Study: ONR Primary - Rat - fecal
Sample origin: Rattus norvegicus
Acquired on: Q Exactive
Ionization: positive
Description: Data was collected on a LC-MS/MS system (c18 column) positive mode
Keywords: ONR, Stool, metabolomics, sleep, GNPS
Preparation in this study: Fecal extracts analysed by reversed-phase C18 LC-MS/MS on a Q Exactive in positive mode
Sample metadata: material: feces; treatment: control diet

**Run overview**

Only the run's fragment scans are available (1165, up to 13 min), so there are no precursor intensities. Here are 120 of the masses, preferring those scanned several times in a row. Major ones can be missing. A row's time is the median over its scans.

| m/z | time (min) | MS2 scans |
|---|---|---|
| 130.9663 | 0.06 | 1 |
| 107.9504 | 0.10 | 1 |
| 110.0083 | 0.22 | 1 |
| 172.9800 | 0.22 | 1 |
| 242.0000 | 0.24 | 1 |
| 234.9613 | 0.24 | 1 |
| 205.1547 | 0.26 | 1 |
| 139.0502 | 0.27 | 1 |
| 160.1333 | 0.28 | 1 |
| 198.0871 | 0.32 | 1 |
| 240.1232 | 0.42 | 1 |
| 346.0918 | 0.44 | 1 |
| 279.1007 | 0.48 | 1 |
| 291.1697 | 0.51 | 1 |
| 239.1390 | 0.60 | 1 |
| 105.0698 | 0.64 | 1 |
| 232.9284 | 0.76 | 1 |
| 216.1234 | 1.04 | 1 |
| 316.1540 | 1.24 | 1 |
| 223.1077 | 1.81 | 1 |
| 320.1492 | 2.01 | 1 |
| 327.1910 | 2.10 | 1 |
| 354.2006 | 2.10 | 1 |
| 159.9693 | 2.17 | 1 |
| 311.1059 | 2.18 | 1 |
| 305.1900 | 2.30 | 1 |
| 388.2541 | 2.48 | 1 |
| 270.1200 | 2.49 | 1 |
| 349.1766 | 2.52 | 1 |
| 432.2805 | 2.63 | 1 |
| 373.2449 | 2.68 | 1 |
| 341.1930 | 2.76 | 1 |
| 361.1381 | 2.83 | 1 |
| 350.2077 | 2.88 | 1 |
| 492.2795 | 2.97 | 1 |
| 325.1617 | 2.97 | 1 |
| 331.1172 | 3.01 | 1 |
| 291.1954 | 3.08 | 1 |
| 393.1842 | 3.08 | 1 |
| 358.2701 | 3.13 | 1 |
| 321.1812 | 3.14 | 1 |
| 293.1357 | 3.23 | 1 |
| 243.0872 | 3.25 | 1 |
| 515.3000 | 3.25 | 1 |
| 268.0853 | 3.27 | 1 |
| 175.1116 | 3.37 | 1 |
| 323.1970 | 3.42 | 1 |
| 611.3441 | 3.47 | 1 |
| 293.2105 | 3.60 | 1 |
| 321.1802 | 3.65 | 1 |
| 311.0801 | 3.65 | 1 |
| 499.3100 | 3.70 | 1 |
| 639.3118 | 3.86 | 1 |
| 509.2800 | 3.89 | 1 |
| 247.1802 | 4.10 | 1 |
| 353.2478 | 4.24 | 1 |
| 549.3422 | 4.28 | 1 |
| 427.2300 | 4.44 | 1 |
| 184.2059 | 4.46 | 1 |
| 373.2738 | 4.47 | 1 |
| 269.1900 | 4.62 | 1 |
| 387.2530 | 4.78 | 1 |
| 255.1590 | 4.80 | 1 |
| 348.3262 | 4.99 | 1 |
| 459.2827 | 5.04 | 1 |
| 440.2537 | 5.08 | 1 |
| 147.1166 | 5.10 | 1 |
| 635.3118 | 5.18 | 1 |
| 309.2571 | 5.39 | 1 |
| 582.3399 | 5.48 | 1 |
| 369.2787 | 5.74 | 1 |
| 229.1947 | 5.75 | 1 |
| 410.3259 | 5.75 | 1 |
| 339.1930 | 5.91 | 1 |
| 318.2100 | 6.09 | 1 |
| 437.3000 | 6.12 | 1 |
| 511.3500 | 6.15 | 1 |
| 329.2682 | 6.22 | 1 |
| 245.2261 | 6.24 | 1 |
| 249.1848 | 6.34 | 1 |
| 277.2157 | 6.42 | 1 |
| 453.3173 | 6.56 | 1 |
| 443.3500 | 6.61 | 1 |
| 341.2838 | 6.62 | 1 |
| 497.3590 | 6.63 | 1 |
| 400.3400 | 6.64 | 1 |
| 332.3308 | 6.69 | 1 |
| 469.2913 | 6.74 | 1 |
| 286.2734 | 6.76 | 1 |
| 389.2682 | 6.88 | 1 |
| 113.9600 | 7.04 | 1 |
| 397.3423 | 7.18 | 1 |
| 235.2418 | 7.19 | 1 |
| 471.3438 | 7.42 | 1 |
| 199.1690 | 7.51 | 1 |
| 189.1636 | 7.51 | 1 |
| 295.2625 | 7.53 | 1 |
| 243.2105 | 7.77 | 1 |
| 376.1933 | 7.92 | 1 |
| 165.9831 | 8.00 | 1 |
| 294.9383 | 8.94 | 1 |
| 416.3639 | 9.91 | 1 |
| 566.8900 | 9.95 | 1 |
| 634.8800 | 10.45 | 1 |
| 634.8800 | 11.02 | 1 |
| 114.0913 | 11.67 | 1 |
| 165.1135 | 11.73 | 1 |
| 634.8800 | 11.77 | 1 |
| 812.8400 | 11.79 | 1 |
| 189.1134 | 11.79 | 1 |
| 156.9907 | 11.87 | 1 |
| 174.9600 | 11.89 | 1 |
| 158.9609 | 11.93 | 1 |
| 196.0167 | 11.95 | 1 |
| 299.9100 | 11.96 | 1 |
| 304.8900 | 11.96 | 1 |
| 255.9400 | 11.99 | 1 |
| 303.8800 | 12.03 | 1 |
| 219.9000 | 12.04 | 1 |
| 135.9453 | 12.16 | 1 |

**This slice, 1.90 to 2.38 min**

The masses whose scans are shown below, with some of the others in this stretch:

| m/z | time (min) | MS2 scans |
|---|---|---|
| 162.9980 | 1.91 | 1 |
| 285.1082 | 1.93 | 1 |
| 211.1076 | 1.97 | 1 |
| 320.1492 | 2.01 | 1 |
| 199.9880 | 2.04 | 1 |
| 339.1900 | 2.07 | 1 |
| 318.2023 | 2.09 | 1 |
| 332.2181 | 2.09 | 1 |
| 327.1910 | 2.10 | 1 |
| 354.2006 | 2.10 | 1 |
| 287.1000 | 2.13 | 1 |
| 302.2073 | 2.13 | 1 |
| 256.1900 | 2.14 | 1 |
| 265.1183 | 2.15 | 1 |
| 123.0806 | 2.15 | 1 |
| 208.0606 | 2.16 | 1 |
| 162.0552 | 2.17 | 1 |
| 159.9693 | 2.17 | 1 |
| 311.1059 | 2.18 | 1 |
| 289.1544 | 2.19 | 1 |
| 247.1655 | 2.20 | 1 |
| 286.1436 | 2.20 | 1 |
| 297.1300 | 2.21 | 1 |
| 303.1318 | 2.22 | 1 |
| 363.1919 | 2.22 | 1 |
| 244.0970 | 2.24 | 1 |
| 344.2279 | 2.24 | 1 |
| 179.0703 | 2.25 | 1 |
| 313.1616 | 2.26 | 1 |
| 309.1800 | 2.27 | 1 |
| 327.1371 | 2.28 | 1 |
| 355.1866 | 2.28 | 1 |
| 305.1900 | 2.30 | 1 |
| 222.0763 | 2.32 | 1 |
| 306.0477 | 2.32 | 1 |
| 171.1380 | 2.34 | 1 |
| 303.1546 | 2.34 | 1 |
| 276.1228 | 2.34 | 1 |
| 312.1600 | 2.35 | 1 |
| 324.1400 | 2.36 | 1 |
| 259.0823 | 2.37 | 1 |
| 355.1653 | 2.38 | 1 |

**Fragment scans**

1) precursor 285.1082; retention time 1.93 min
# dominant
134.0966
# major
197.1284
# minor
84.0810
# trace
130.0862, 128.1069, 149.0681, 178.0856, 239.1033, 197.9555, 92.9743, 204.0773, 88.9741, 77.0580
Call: Best formula C12H16N2O6 as [M+H]+; not identified further.
Fragment ions:
m/z 239.1033 C11H15N2O4+
m/z 197.1284 C10H17N2O2+
m/z 178.0856 C10H12NO2+
m/z 134.0966 C9H12N+
m/z 130.0862 C6H12NO2+
m/z 128.1069 C7H14NO+
m/z 84.0810 C5H10N+

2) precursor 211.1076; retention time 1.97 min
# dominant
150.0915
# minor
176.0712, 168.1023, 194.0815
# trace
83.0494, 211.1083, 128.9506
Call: C10H15N2O3+; most likely C10H14N2O3 as [M+H]+. No structure assigned.
Structure candidates for C10H14N2O3 [M+H]+, most likely first:
NC(=O)c1ccn(CCCCC(=O)O)c1 (in silico): 0.10
none of these: 0.90
Fragment ions:
m/z 211.1083 C10H15N2O3+ (precursor)
m/z 194.0815 C10H12NO3+
m/z 176.0712 C10H10NO2+
m/z 168.1023 C9H14NO2+
m/z 150.0915 C9H12NO+
m/z 83.0494 C5H7O+

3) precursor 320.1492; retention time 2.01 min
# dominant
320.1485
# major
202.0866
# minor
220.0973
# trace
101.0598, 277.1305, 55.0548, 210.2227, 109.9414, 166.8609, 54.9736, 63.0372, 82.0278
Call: Tentative composition C17H22NO5+.
Fragment ions:
m/z 320.1485 C17H22NO5+ (precursor)
m/z 277.1305 C15H19NO4+•
m/z 220.0973 C12H14NO3+
m/z 202.0866 C12H12NO2+
m/z 101.0598 C5H9O2+
m/z 55.0548 C4H7+

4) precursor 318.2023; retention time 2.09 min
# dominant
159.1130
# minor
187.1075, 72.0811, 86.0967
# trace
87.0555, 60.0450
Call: C14H28N3O5+; most likely C14H27N3O5 as [M+H]+. No structure assigned. Class: Carboxylic acids and derivatives.
Structure candidates for C14H27N3O5 [M+H]+, most likely first:
Ser-Val-Leu, CC(C)CC(NC(=O)C(NC(=O)C(N)CO)C(C)C)C(=O)O: 0.15
Ser-Val-Ile, CCC(C)C(NC(=O)C(NC(=O)C(N)CO)C(C)C)C(=O)O: 0.12
none of these: 0.73
Fragment ions:
m/z 187.1075 C8H15N2O3+
m/z 159.1130 C7H15N2O2+
m/z 87.0555 C3H7N2O+
m/z 86.0967 C5H12N+
m/z 72.0811 C4H10N+
m/z 60.0450 C2H6NO+

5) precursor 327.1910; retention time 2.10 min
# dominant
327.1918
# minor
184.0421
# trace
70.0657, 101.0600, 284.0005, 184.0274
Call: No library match. No formula scored well. Fragments with one fitting formula: 101.0600 C5H9O2+, 70.0657 C4H8N+.

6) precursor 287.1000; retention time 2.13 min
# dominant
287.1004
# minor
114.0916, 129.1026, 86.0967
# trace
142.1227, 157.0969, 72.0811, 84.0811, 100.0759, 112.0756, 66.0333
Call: The ion is C13H16N2NaO4+. Another ion of the same compound would help confirm this.
Fragment ions:
m/z 287.1004 C13H16N2NaO4+ (precursor)
m/z 157.0969 C7H13N2O2+
m/z 129.1026 C6H13N2O+
m/z 114.0916 C6H12NO+
m/z 112.0756 C6H10NO+
m/z 100.0759 C5H10NO+
m/z 86.0967 C5H12N+
m/z 84.0811 C5H10N+
m/z 72.0811 C4H10N+
m/z 66.0333 C4H4N+

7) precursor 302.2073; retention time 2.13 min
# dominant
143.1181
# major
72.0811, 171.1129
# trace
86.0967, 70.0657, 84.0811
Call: C14H28N3O4+; most likely C14H27N3O4 as [M+H]+. No structure assigned.
Structure candidates for C14H27N3O4 [M+H]+, most likely first:
Ala-Val-Ile, CCC(C)C(NC(=O)C(NC(=O)C(C)N)C(C)C)C(=O)O: 0.18
Ala-Val-Leu, CC(C)CC(NC(=O)C(NC(=O)C(C)N)C(C)C)C(=O)O: 0.12
none of these: 0.70
Fragment ions:
m/z 171.1129 C8H15N2O2+
m/z 143.1181 C7H15N2O+
m/z 86.0967 C5H12N+
m/z 84.0811 C5H10N+
m/z 72.0811 C4H10N+
m/z 70.0657 C4H8N+

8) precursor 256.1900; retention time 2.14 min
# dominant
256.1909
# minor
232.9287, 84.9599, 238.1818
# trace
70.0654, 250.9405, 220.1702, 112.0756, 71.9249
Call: The ion is C14H26NO3+. A better scan would help confirm this.

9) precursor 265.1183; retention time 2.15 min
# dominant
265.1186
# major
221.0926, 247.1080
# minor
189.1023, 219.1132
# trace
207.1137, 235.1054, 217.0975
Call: Tentative composition C13H17N2O4+. Another ion of the same compound would help confirm this.
Fragment ions:
m/z 265.1186 C13H17N2O4+ (precursor)
m/z 247.1080 C13H15N2O3+
m/z 221.0926 C11H13N2O3+
m/z 219.1132 C12H15N2O2+
m/z 217.0975 C12H13N2O2+
m/z 207.1137 C11H15N2O2+
m/z 189.1023 C11H13N2O+

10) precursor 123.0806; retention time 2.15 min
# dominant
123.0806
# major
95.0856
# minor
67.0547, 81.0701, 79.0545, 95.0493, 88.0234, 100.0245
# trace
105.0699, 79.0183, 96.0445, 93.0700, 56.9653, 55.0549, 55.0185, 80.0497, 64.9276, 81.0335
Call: The ion is C8H11O+.
Fragment ions:
m/z 123.0806 C8H11O+ (precursor)
m/z 105.0699 C8H9+
m/z 95.0856 C7H11+
m/z 95.0493 C6H7O+
m/z 93.0700 C7H9+
m/z 81.0701 C6H9+
m/z 81.0335 C5H5O+
m/z 79.0545 C6H7+
m/z 79.0183 C5H3O+
m/z 67.0547 C5H7+
m/z 55.0549 C4H7+
m/z 55.0185 C3H3O+

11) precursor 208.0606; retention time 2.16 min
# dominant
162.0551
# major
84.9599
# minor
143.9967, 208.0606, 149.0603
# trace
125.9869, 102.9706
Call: C10H10NO4+; most likely C10H9NO4 as [M+H]+. No structure assigned.
Structure candidates for C10H9NO4 [M+H]+, most likely first:
2-(6-hydroxy-2-oxo-1,3-dihydroindol-3-yl)acetic acid, O=C(O)CC1C(=O)Nc2cc(O)ccc21: 0.09
2-(7-hydroxy-2-oxo-1,3-dihydroindol-3-yl)acetic acid, O=C(O)CC1C(=O)Nc2c(O)cccc21: 0.06
2-(5-hydroxy-2-oxo-1,3-dihydroindol-3-yl)acetic acid, O=C(O)CC1C(=O)Nc2ccc(O)cc21 (in silico): 0.04
2-(5,6-dihydroxy-1H-indol-3-yl)acetic acid, O=C(O)Cc1c[nH]c2cc(O)c(O)cc12: 0.03
none of these: 0.78
Fragment ions:
m/z 208.0606 C10H10NO4+ (precursor)
m/z 162.0551 C9H8NO2+
m/z 149.0603 C9H9O2+

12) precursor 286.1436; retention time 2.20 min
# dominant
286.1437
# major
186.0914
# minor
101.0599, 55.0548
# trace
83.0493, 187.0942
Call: The ion is C17H20NO3+.
Fragment ions:
m/z 286.1437 C17H20NO3+ (precursor)
m/z 186.0914 C12H12NO+
m/z 101.0599 C5H9O2+
m/z 83.0493 C5H7O+
m/z 55.0548 C4H7+

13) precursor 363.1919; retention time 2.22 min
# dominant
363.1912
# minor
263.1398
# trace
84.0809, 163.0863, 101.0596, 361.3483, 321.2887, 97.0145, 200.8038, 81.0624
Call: Tentative composition C19H27N2O5+. A better scan would help confirm this.
Structure candidates for C19H26N2O5 [M+H]+, most likely first:
CC(C)(C)OC(=O)N1CCCC1C(=O)NC(Cc1ccccc1)C(=O)O: 0.24
CC(C)(C)OC(=O)NC(Cc1ccccc1)C(=O)N1CCCC1C(=O)O: 0.12
none of these: 0.64
Fragment ions:
m/z 363.1912 C19H27N2O5+ (precursor)
m/z 263.1398 C14H19N2O3+
m/z 163.0863 C9H11N2O+
m/z 101.0596 C5H9O2+
m/z 84.0809 C5H10N+

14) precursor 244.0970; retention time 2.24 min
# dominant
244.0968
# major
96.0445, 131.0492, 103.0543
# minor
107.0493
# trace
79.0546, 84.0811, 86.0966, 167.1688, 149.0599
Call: The ion is C14H14NO3+.
Fragment ions:
m/z 244.0968 C14H14NO3+ (precursor)
m/z 149.0599 C9H9O2+
m/z 131.0492 C9H7O+
m/z 107.0493 C7H7O+
m/z 103.0543 C8H7+
m/z 96.0445 C5H6NO+
m/z 79.0546 C6H7+

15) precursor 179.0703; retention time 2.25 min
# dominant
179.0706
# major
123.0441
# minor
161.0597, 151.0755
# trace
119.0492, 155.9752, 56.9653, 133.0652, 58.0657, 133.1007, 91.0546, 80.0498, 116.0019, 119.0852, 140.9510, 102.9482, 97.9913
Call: C10H11O3+; most likely C10H10O3 as [M+H]+. No structure assigned.
Structure candidates for C10H10O3 [M+H]+, most likely first:
5,6-dihydroxy-2-methyl-2,3-dihydroinden-1-one, CC1Cc2cc(O)c(O)cc2C1=O: 0.17
3-(3,4-dihydroxyphenyl)-2-methylprop-2-enal, CC(C=O)=Cc1ccc(O)c(O)c1: 0.04
6,7-dihydroxy-3,4-dihydro-2H-naphthalen-1-one, O=C1CCCc2cc(O)c(O)cc21: 0.03
none of these: 0.76
Fragment ions:
m/z 179.0706 C10H11O3+ (precursor)
m/z 161.0597 C10H9O2+
m/z 151.0755 C9H11O2+
m/z 133.0652 C9H9O+
m/z 123.0441 C7H7O2+
m/z 119.0492 C8H7O+
m/z 91.0546 C7H7+

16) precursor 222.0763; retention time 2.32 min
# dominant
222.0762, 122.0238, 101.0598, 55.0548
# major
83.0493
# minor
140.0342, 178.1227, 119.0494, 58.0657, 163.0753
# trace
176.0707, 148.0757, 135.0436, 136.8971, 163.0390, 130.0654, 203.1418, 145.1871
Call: Tentative composition C11H12NO4+. Another ion of the same compound would help confirm this.
Fragment ions:
m/z 222.0762 C11H12NO4+ (precursor)
m/z 176.0707 C10H10NO2+
m/z 163.0753 C10H11O2+
m/z 163.0390 C9H7O3+
m/z 148.0757 C9H10NO+
m/z 140.0342 C6H6NO3+
m/z 135.0436 C8H7O2+
m/z 130.0654 C9H8N+
m/z 122.0238 C6H4NO2+
m/z 119.0494 C8H7O+
m/z 101.0598 C5H9O2+
m/z 83.0493 C5H7O+
m/z 58.0657 C3H8N+
m/z 55.0548 C4H7+

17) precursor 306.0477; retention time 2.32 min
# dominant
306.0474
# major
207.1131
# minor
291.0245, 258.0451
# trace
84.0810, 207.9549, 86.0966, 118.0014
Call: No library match. No formula scored well. Losses from the precursor: CH4S to 258.0451. Fragments with one fitting formula: 86.0966 C5H12N+, 84.0810 C5H10N+.

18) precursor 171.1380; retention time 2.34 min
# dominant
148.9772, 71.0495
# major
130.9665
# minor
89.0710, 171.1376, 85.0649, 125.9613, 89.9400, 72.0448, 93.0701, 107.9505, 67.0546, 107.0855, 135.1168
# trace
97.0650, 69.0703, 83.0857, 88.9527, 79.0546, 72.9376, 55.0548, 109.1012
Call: The ion is C10H19O2+. Much of the strong signal is not assigned to this ion.

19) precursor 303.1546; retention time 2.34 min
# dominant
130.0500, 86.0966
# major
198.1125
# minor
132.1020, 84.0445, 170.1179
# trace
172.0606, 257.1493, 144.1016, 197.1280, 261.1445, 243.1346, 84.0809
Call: C13H23N2O6+; most likely C13H22N2O6 as [M+H]+. No structure assigned.
Structure candidates for C13H22N2O6 [M+H]+, most likely first:
CC(=O)NC(CCC(=O)NC(CC(C)C)C(=O)O)C(=O)O (in silico): 0.19
none of these: 0.81
Fragment ions:
m/z 261.1445 C11H21N2O5+
m/z 257.1493 C12H21N2O4+
m/z 243.1346 C11H19N2O4+
m/z 198.1125 C10H16NO3+
m/z 197.1280 C10H17N2O2+
m/z 172.0606 C7H10NO4+
m/z 170.1179 C9H16NO2+
m/z 144.1016 C7H14NO2+
m/z 132.1020 C6H14NO2+
m/z 130.0500 C5H8NO3+
m/z 86.0966 C5H12N+
m/z 84.0809 C5H10N+
m/z 84.0445 C4H6NO+

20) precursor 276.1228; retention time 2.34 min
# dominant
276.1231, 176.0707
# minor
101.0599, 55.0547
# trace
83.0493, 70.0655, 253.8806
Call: The ion is C15H18NO4+.
Fragment ions:
m/z 276.1231 C15H18NO4+ (precursor)
m/z 176.0707 C10H10NO2+
m/z 101.0599 C5H9O2+
m/z 83.0493 C5H7O+
m/z 70.0655 C4H8N+
m/z 55.0547 C4H7+

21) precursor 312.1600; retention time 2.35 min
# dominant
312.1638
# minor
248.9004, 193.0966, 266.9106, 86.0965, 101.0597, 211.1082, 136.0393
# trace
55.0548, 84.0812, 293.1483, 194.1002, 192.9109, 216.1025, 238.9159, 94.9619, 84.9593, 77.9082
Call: Tentative composition C19H22NO3+. A better scan would help confirm this.

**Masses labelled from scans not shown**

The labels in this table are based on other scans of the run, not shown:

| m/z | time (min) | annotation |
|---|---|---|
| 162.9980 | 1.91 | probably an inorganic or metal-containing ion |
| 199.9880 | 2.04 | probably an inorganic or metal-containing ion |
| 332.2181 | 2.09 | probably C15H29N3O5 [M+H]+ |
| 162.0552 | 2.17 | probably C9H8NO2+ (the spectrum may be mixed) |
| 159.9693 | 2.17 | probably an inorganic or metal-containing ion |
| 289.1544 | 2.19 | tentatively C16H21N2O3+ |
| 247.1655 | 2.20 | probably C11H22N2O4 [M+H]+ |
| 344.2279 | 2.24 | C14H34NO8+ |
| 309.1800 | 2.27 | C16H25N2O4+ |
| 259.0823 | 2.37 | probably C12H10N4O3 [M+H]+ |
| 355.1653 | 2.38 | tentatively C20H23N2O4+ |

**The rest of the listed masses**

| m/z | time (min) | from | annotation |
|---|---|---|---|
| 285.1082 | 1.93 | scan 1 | probably C12H16N2O6 [M+H]+ |
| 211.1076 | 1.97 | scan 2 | probably C10H14N2O3 [M+H]+ |
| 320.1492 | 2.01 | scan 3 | tentatively C17H22NO5+ |
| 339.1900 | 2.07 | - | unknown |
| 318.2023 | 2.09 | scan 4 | probably C14H27N3O5 [M+H]+ |
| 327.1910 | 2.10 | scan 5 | unknown |
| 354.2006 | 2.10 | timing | probably [M+Na]+ of the molecule that gives 332.2181 (C15H29N3O5) |
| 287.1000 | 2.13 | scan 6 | probably C13H16N2NaO4+ |
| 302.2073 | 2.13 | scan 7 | probably C14H27N3O4 [M+H]+ |
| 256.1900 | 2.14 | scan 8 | probably C14H26NO3+ |
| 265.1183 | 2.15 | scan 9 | tentatively C13H17N2O4+ |
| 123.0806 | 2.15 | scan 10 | C8H11O+ |
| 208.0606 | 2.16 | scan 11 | probably C10H9NO4 [M+H]+ |
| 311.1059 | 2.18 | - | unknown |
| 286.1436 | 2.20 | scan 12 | C17H20NO3+ |
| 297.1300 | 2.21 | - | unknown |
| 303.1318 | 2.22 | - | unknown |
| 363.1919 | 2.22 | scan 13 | tentatively C19H27N2O5+ |
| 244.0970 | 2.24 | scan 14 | C14H14NO3+ |
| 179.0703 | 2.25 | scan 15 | probably C10H10O3 [M+H]+ |
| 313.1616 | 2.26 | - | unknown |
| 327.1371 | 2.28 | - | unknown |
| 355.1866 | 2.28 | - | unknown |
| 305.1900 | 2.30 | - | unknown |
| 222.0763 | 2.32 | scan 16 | tentatively C11H12NO4+ |
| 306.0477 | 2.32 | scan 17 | unknown |
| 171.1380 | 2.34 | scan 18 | probably C10H19O2+ (the spectrum may be mixed) |
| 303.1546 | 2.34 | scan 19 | probably C13H22N2O6 [M+H]+ |
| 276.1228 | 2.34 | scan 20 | C15H18NO4+ |
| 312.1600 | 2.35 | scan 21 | tentatively C19H22NO3+ |
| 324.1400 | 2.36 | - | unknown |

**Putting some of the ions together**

- At 2.09 min, 2 masses probably come from one molecule, C15H29N3O5: 332.2181 [M+H]+ and 354.2006 [M+Na]+.